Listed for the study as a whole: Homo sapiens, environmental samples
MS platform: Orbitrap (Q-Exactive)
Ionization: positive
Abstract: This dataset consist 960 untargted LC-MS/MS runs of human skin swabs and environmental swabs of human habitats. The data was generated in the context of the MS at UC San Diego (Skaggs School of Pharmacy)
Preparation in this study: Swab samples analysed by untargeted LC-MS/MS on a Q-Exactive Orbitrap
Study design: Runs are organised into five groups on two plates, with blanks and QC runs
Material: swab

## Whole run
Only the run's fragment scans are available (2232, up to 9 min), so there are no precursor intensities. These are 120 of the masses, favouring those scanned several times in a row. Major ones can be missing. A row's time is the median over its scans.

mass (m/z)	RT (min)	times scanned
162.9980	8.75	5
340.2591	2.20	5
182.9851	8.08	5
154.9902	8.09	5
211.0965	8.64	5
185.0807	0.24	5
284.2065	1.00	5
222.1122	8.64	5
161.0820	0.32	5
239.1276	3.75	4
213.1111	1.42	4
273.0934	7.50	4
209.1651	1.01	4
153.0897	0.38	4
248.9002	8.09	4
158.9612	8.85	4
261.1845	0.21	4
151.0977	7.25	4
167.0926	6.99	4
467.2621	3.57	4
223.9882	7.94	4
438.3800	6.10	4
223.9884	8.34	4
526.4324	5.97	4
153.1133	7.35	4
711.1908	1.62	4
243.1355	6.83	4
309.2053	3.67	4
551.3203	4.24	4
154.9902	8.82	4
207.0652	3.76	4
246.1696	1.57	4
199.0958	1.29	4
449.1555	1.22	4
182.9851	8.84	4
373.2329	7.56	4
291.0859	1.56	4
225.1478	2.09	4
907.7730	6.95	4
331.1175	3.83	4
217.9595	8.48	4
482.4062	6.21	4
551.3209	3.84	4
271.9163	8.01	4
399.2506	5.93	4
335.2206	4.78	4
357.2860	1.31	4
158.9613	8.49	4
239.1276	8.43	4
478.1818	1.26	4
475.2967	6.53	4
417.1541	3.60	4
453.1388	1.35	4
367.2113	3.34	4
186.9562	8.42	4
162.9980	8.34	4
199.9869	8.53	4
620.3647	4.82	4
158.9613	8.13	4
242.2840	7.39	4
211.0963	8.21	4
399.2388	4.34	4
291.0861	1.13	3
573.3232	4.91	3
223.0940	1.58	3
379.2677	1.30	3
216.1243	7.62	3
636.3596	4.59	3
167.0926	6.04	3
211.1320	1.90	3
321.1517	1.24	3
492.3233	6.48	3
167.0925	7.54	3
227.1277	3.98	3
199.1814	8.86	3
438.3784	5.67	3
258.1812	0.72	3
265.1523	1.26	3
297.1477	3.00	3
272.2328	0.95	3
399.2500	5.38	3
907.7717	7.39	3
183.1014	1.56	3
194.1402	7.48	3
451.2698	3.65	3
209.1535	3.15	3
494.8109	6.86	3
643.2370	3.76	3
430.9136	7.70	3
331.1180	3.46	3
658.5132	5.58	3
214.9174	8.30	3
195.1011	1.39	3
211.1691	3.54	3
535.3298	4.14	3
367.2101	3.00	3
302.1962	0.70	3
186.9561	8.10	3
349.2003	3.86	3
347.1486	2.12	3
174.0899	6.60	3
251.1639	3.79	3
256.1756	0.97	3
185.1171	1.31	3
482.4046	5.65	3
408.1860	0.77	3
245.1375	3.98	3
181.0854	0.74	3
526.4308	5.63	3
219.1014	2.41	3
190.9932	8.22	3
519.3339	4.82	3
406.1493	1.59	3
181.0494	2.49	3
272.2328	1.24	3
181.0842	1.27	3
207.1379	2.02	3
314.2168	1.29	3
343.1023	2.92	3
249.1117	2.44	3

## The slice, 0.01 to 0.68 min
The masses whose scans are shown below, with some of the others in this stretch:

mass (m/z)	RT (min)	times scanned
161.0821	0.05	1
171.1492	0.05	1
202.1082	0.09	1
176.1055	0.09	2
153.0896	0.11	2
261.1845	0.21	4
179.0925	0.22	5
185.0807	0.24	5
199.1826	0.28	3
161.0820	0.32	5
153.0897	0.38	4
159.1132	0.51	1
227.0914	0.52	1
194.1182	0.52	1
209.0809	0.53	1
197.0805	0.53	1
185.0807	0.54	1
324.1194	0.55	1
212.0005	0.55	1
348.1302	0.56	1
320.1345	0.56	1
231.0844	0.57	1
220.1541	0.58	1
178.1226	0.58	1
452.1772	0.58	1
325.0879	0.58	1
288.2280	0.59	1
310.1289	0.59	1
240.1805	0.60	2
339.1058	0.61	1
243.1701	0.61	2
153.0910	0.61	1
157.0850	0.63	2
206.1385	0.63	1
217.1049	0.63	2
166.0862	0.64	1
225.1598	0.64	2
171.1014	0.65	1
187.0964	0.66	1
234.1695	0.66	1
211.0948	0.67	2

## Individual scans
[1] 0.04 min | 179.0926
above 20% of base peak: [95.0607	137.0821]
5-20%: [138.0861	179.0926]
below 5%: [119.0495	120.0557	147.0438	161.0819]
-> The ion is C8H11N4O+.
Peaks:
  95.0607 C5H7N2+ (loss of C3H4N2O)
  120.0557 C6H6N3+ (loss of C2H5NO)
  137.0821 C6H9N4+ (loss of C2H2O)
  179.0926 C8H11N4O+ precursor

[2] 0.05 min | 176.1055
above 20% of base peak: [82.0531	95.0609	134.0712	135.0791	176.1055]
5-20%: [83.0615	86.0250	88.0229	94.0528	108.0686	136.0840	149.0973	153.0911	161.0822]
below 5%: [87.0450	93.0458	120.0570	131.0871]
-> By mass alone: 161.0822 C8H9N4+, 134.0712 C7H8N3+. Formula: undetermined. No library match.

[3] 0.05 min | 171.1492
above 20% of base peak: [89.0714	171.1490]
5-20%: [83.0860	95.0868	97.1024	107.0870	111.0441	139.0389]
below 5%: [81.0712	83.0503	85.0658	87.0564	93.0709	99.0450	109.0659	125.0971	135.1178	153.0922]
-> Ion C9H19N2O+, likely [M+H]+ of C9H18N2O; structure open.
Peaks:
  83.0860 C6H11+ (loss of C3H8N2O)
  89.0714 C3H9N2O+ (loss of C6H10)
  171.1490 C9H19N2O+ precursor
Structure candidates for C9H18N2O [M+H]+, most likely first:
  3-Cyclohexyl-1,1-dimethylurea, CN(C)C(=O)NC1CCCCC1, p=0.25
  1-Cyclohexyl-3-ethylurea, CCNC(=O)NC1CCCCC1, p=0.05
  something else, p=0.70

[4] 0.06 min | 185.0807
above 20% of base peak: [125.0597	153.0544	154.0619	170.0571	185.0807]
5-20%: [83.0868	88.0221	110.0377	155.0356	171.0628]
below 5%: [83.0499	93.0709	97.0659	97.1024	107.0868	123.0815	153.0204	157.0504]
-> Ion C9H13O4+, likely [M+H]+ of C9H12O4; structure open.
Peaks:
  125.0597 C7H9O2+ (loss of C2H4O2)
  153.0544 C8H9O3+ (loss of CH4O)
  154.0619 C8H10O3+•
  170.0571 C8H10O4+•
  185.0807 C9H13O4+ precursor

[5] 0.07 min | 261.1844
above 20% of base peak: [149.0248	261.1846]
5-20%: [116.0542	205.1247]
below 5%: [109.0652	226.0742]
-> Tentative composition C17H25O2+.

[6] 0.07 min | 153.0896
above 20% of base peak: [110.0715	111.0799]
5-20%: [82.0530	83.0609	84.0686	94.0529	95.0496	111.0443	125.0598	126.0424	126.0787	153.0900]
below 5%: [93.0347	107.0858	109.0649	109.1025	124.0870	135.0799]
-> Ion C9H13O2+, likely [M+H]+ of C9H12O2; structure open.

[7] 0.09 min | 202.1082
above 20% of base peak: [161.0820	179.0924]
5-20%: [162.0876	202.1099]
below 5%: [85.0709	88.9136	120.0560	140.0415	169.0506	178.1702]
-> The ion is C10H12N5+. A better scan would help confirm this.
Peaks:
  161.0820 C8H9N4+ (loss of C2H3N)
  202.1099 C10H12N5+ precursor

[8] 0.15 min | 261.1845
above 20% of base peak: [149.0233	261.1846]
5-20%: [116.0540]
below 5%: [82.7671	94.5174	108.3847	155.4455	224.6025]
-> Tentative composition C17H25O2+. A better scan would help confirm this.

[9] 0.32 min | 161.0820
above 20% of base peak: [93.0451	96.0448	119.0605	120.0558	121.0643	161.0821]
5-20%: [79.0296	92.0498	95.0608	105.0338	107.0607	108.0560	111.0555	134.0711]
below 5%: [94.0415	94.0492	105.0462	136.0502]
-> The ion is C8H9N4+.
Peaks:
  79.0296 C4H3N2+ (loss of C4H6N2)
  92.0498 C6H6N+ (loss of C2H3N3)
  93.0451 C5H5N2+ (loss of C3H4N2)
  95.0608 C5H7N2+ (loss of C3H2N2)
  107.0607 C6H7N2+ (loss of C2H2N2)
  108.0560 C5H6N3+ (loss of C3H3N)
  119.0605 C7H7N2+ (loss of CH2N2)
  120.0558 C6H6N3+ (loss of C2H3N)
  121.0643 C6H7N3+•
  134.0711 C7H8N3+ (loss of HCN)
  161.0821 C8H9N4+ precursor

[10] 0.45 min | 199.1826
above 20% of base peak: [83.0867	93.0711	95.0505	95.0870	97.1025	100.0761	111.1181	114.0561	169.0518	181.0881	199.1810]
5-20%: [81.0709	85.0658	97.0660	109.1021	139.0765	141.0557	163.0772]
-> By mass alone: 100.0761 C5H10NO+. Formula: undetermined. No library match.

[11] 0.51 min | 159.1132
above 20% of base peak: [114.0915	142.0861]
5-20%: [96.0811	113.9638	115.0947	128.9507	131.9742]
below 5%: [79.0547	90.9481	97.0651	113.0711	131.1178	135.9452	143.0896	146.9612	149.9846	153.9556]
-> The ion is C7H15N2O2+.
Peaks:
  96.0811 C6H10N+ (loss of CH5NO2)
  113.0711 C5H9N2O+ (loss of C2H6O)
  114.0915 C6H12NO+ (loss of CH3NO)
  142.0861 C7H12NO2+ (loss of NH3)

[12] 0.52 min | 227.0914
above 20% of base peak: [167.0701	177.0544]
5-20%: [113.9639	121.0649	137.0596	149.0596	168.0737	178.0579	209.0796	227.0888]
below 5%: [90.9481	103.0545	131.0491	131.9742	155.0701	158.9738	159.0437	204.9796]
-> Ion C11H15O5+, likely [M+H]+ of C11H14O5; structure open.
Peaks:
  121.0649 C8H9O+ (loss of C3H6O4)
  131.0491 C9H7O+
  137.0596 C8H9O2+ (loss of C3H6O3)
  149.0596 C9H9O2+ (loss of C2H6O3)
  159.0437 C10H7O2+
  167.0701 C9H11O3+ (loss of C2H4O2)
  177.0544 C10H9O3+
  227.0888 C11H15O5+ precursor

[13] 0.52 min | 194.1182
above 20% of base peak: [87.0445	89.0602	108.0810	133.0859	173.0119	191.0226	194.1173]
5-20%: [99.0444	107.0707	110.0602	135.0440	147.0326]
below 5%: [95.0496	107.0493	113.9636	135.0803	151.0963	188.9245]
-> Tentative composition C11H16NO2+. A better scan would help confirm this.
Peaks:
  87.0445 C4H7O2+ (loss of C7H9N)
  99.0444 C5H7O2+ (loss of C6H9N)
  107.0493 C7H7O+ (loss of C4H9NO)
  108.0810 C7H10N+ (loss of C4H6O2)
  110.0602 C6H8NO+ (loss of C5H8O)
  135.0440 C8H7O2+ (loss of C3H9N)
  194.1173 C11H16NO2+ precursor

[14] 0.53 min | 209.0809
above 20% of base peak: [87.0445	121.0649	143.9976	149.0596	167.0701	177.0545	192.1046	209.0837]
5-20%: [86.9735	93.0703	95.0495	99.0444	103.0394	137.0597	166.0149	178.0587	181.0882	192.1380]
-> Comes out with scan 12, and the two masses fit one molecule, C11H14O5, as [M+H]+ there and [M+H-H2O]+ here. So this ion is probably C11H13O4+.
Peaks:
  87.0445 C4H7O2+ (loss of C7H6O2)
  93.0703 C7H9+ (loss of C4H4O4)
  95.0495 C6H7O+ (loss of C5H6O3)
  99.0444 C5H7O2+ (loss of C6H6O2)
  103.0394 C4H7O3+ (loss of C7H6O)
  121.0649 C8H9O+ (loss of C3H4O3)
  137.0597 C8H9O2+ (loss of C3H4O2)
  149.0596 C9H9O2+ (loss of C2H4O2)
  167.0701 C9H11O3+ (loss of C2H2O)
  177.0545 C10H9O3+ (loss of CH4O)

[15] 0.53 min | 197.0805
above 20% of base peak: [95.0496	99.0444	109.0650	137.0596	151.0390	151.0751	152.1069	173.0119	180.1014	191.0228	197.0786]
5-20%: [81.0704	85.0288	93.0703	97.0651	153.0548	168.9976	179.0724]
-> Precursor loses CH2O2 to 151.0751, C2H6O to 151.0390, C2H4O2 to 137.0596. By mass alone: 153.0548 C8H9O3+, 109.0650 C7H9O+, 99.0444 C5H7O2+, 97.0651 C6H9O+, 95.0496 C6H7O+, 93.0703 C7H9+, 85.0288 C4H5O2+, 81.0704 C6H9+. Formula: undetermined. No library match.

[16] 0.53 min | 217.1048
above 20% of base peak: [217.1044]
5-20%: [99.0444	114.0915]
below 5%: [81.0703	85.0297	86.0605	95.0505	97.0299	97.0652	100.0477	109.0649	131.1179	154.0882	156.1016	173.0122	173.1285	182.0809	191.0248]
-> By mass alone: 114.0915 C6H12NO+, 86.0605 C4H8NO+, 81.0703 C6H9+. Formula: undetermined. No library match.

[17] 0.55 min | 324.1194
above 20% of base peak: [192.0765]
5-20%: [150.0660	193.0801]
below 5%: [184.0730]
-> Precursor loses C5H8O4 to 192.0765. Ranked ion formulas (unconfirmed): C14H18N3O6+ 0.31. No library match.

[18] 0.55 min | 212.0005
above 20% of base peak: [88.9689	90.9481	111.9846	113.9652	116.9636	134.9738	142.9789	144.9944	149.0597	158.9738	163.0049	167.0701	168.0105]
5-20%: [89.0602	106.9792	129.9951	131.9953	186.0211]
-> Likely iron adduct ion: FeC7H10NO3+.

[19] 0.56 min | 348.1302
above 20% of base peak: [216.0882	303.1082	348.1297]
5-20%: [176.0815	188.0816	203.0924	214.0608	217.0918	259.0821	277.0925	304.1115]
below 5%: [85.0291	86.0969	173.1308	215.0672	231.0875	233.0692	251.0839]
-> [M+H]+ of C15H17N5O5: Kinetin Riboside, OCC1OC(n2cnc3c(NCc4ccco4)ncnc32)C(O)C1O, or an isomer much like it.
Peaks:
  85.0291 C4H5O2+
  86.0969 C5H12N+
  176.0815 C9H10N3O+ (loss of C6H8N2O4)
  188.0816 C10H10N3O+ (loss of C5H8N2O4)
  214.0608 C11H8N3O2+ (loss of C4H10N2O3)
  215.0672 C8H11N2O5+ (loss of C7H7N3)
  216.0882 C10H10N5O+ (loss of C5H8O4)
  231.0875 C11H11N4O2+ (loss of C4H7NO3)
  259.0821 C12H11N4O3+ (loss of C3H7NO2)
  277.0925 C12H13N4O4+ (loss of C3H5NO)
  303.1082 C14H15N4O4+ (loss of CH3NO)
  348.1297 C15H18N5O5+ precursor
Structure candidates for C15H17N5O5 [M+H]+, most likely first:
  Kinetin Riboside, OCC1OC(n2cnc3c(NCc4ccco4)ncnc32)C(O)C1O, p=0.48
  CC#Cc1nc(N)c2c(C(N)=O)cn(C3OC(CO)C(O)C3O)c2n1, p=0.06
  something else, p=0.46

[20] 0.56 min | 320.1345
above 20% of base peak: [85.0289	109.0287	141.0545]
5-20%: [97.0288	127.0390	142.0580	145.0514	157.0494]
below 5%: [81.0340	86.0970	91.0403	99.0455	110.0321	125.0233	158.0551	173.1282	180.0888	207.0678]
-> Ion C13H22NO8+, likely [M+NH4]+ of C13H18O8; structure open. Class: Organooxygen compounds.
Peaks:
  85.0289 C4H5O2+
  97.0288 C5H5O2+
  109.0287 C6H5O2+
  125.0233 C6H5O3+ (loss of C7H17NO5)
  127.0390 C6H7O3+ (loss of C7H15NO5)
  141.0545 C7H9O3+ (loss of C6H13NO5)
  157.0494 C7H9O4+ (loss of C6H13NO4)
Structure candidates for C13H18O8 [M+NH4]+, most likely first:
  Methoxybenzenediol + O-Hex, COc1cc(O)ccc1OC1OC(CO)C(O)C(O)C1O, p=0.26
  COc1cc(O)cc(OC2OC(CO)C(O)C(O)C2O)c1, p=0.13
  Tachioside, COc1cc(OC2OC(CO)C(O)C(O)C2O)ccc1O, p=0.12
  COc1ccc(O)c(OC2OC(CO)C(O)C(O)C2O)c1, p=0.07
  COc1c(O)cccc1OC1OC(CO)C(O)C(O)C1O, p=0.06
  something else, p=0.36

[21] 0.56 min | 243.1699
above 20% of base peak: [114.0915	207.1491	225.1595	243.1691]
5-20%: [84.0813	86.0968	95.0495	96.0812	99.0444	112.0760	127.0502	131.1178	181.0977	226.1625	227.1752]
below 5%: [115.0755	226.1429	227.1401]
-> The ion is C12H23N2O3+.
Peaks:
  84.0813 C5H10N+ (loss of C7H13NO3)
  86.0968 C5H12N+ (loss of C7H11NO3)
  95.0495 C6H7O+ (loss of C6H16N2O2)
  96.0812 C6H10N+ (loss of C6H13NO3)
  99.0444 C5H7O2+ (loss of C7H16N2O)
  112.0760 C6H10NO+ (loss of C6H13NO2)
  114.0915 C6H12NO+ (loss of C6H11NO2)
  115.0755 C6H11O2+ (loss of C6H12N2O)
  127.0502 C5H7N2O2+ (loss of C7H16O)
  131.1178 C6H15N2O+ (loss of C6H8O2)
  181.0977 C9H13N2O2+
  207.1491 C12H19N2O+ (loss of 2 H2O)
  225.1595 C12H21N2O2+ (loss of H2O)
  226.1429 C12H20NO3+ (loss of NH3)
  227.1401 C11H19N2O3+ (loss of CH4)
  243.1691 C12H23N2O3+ precursor

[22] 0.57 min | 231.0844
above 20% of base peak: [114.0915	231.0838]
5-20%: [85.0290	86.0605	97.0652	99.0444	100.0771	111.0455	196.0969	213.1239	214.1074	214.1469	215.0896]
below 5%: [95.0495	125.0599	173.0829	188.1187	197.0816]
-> Tentative composition C8H16NaO6+. This ion alone may not settle the call.

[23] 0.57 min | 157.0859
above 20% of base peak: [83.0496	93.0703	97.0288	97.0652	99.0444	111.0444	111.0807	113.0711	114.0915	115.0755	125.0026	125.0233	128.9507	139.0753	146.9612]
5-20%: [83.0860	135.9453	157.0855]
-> The ion is C8H13O3+.
Peaks:
  83.0496 C5H7O+ (loss of C3H6O2)
  83.0860 C6H11+ (loss of C2H2O3)
  93.0703 C7H9+ (loss of CH2O2 + H2O)
  97.0288 C5H5O2+ (loss of C3H8O)
  97.0652 C6H9O+ (loss of C2H4O2)
  99.0444 C5H7O2+ (loss of C3H6O)
  111.0444 C6H7O2+ (loss of C2H6O)
  111.0807 C7H11O+ (loss of CH2O2)
  115.0755 C6H11O2+ (loss of C2H2O)
  139.0753 C8H11O2+ (loss of H2O)
  157.0855 C8H13O3+ precursor

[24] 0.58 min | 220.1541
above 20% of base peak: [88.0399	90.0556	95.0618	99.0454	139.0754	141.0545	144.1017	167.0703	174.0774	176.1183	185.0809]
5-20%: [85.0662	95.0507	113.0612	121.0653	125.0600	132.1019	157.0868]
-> Tentative composition C10H22NO4+. A better scan would help confirm this. Some main peaks are unassigned, so the spectrum may be mixed.

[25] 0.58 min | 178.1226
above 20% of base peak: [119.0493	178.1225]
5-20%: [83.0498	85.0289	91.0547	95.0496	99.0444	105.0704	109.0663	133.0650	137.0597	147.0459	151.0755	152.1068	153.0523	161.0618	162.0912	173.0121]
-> Ion C11H16NO+, likely [M+H]+ of C11H15NO; structure open.
Peaks:
  83.0498 C5H7O+ (loss of C6H9N)
  91.0547 C7H7+ (loss of C4H9NO)
  95.0496 C6H7O+ (loss of C5H9N)
  105.0704 C8H9+ (loss of C3H7NO)
  119.0493 C8H7O+ (loss of C3H9N)
  133.0650 C9H9O+ (loss of C2H7N)
  152.1068 C9H14NO+ (loss of C2H2)
  162.0912 C10H12NO+ (loss of CH4)
  178.1225 C11H16NO+ precursor

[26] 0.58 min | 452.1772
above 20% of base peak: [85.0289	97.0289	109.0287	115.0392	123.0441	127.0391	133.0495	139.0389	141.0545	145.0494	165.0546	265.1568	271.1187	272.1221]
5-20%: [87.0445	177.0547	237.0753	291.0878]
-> Tentatively COc1cc(OC2OC(COC3OCC(O)(CO)C3O)C(O)C(O)C2O)ccc1O or a related isomer (C18H26O12, [M+NH4]+).
Peaks:
  85.0289 C4H5O2+
  87.0445 C4H7O2+
  97.0289 C5H5O2+
  109.0287 C6H5O2+
  115.0392 C5H7O3+
  123.0441 C7H7O2+
  127.0391 C6H7O3+
  133.0495 C5H9O4+
  139.0389 C7H7O3+
  141.0545 C7H9O3+
  145.0494 C6H9O4+
  165.0546 C9H9O3+
  177.0547 C10H9O3+
  237.0753 C12H13O5+
  271.1187 C13H19O6+ (loss of C5H11NO6)
  291.0878 C15H15O6+

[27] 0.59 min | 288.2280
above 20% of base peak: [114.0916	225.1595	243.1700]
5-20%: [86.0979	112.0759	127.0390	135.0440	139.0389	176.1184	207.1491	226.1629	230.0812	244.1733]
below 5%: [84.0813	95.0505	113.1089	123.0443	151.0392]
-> Precursor loses C2H7N to 243.1700. By mass alone: 114.0916 C6H12NO+, 112.0759 C6H10NO+. Ranked ion formulas (unconfirmed): C14H30N3O3+ 0.29. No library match.

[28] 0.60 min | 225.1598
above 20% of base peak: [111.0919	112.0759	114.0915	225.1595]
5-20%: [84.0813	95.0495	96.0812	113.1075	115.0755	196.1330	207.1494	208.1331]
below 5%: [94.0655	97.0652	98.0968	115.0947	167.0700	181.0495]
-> The ion is C12H21N2O2+.
Peaks:
  84.0813 C5H10N+ (loss of C7H11NO2)
  94.0655 C6H8N+ (loss of C6H13NO2)
  95.0495 C6H7O+ (loss of C6H14N2O)
  96.0812 C6H10N+ (loss of C6H11NO2)
  97.0652 C6H9O+ (loss of C6H12N2O)
  98.0968 C6H12N+ (loss of C6H9NO2)
  111.0919 C6H11N2+ (loss of C6H10O2)
  112.0759 C6H10NO+ (loss of C6H11NO)
  113.1075 C6H13N2+ (loss of C6H8O2)
  114.0915 C6H12NO+ (loss of C6H9NO)
  115.0755 C6H11O2+ (loss of C6H10N2)
  196.1330 C11H18NO2+ (loss of CH3N)
  207.1494 C12H19N2O+ (loss of H2O)
  208.1331 C12H18NO2+ (loss of NH3)
  225.1595 C12H21N2O2+ precursor

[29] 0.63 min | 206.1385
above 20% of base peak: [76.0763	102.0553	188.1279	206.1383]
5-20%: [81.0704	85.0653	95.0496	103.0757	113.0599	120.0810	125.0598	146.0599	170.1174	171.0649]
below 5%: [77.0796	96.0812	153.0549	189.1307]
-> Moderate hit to Dexpanthenol, O=C(NCCCO)C(O)C(C)(C)CO; C9H19NO4 as [M+H]+. The formula is firmer than the structure. Belongs to Lipids and lipid-like molecules > Fatty Acyls.
Peaks:
  76.0763 C3H10NO+ (loss of C6H10O3)
  85.0653 C5H9O+ (loss of C4H11NO3)
  95.0496 C6H7O+
  102.0553 C4H8NO2+ (loss of C5H12O2)
  103.0757 C5H11O2+ (loss of C4H9NO2)
  113.0599 C6H9O2+
  170.1174 C9H16NO2+ (loss of 2 H2O)
  188.1279 C9H18NO3+ (loss of H2O)
  206.1383 C9H20NO4+ precursor

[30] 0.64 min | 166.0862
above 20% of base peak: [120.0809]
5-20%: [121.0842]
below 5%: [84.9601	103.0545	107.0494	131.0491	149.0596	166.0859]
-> The ion is C9H12NO2+.
Peaks:
  120.0809 C8H10N+ (loss of CH2O2)
  166.0859 C9H12NO2+ precursor

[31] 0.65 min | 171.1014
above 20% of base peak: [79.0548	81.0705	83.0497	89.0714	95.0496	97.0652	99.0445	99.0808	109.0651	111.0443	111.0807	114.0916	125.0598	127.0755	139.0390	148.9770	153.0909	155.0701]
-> The ion is C9H15O3+.
Peaks:
  79.0548 C6H7+ (loss of C3H8O3)
  81.0705 C6H9+ (loss of C3H6O3)
  83.0497 C5H7O+ (loss of C4H8O2)
  95.0496 C6H7O+ (loss of C3H8O2)
  97.0652 C6H9O+ (loss of C3H6O2)
  99.0445 C5H7O2+ (loss of C4H8O)
  99.0808 C6H11O+ (loss of C3H4O2)
  109.0651 C7H9O+ (loss of C2H6O2)
  111.0443 C6H7O2+ (loss of C3H8O)
  111.0807 C7H11O+ (loss of C2H4O2)
  125.0598 C7H9O2+ (loss of C2H6O)
  127.0755 C7H11O2+ (loss of C2H4O)
  153.0909 C9H13O2+ (loss of H2O)
  155.0701 C8H11O3+ (loss of CH4)

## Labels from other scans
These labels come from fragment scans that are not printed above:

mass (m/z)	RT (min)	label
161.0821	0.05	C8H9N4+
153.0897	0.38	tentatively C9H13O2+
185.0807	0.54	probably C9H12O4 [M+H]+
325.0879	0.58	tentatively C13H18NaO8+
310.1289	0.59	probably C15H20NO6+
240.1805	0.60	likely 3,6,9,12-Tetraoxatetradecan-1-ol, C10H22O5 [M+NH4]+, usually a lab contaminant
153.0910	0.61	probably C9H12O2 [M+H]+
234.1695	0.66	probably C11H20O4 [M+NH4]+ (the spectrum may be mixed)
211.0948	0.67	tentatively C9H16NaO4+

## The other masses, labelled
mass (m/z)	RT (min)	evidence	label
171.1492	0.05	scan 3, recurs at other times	probably C9H18N2O [M+H]+ (perhaps background, or a peak's tail)
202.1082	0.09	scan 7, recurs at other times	probably C10H12N5+ (perhaps background, or a peak's tail)
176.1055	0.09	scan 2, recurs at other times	unknown (perhaps background, or a peak's tail)
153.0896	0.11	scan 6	probably C9H12O2 [M+H]+
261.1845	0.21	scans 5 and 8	tentatively C17H25O2+
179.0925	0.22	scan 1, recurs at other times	C8H11N4O+ (perhaps background, or a peak's tail)
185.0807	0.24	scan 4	probably C9H12O4 [M+H]+
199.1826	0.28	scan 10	unknown
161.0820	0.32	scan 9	C8H9N4+
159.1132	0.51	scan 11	C7H15N2O2+
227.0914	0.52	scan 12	probably C11H14O5 [M+H]+
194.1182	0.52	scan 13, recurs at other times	tentatively C11H16NO2+ (perhaps background, or a peak's tail)
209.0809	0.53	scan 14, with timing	probably [M+H-H2O]+ of the molecule that gives 227.0914 (C11H14O5)
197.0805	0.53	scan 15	unknown
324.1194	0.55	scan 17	unknown
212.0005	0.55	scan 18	probably an iron adduct ion
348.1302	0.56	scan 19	Kinetin Riboside or an isomer, C15H17N5O5 [M+H]+
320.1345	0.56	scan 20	probably C13H18O8 [M+NH4]+
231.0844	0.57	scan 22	tentatively C8H16NaO6+
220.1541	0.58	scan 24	tentatively C10H22NO4+ (the spectrum may be mixed)
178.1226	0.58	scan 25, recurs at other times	probably C11H15NO [M+H]+ (perhaps background, or a peak's tail)
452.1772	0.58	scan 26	tentatively COc1cc(OC2OC(COC3OCC(O)(CO)C3O)C(O)C(O)C2O)ccc1O or an isomer, C18H26O12 [M+NH4]+
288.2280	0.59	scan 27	unknown
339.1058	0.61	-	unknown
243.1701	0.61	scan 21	C12H23N2O3+
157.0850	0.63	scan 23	C8H13O3+
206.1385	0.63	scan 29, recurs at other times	tentatively Dexpanthenol or an isomer, C9H19NO4 [M+H]+ (perhaps background, or a peak's tail)
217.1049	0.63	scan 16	unknown
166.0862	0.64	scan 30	C9H12NO2+
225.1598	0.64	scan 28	C12H21N2O2+
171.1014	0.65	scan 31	C9H15O3+
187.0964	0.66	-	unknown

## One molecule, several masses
- At 0.52 min, 2 masses probably come from one molecule, C11H14O5: 227.0914 [M+H]+ and 209.0809 [M+H-H2O]+.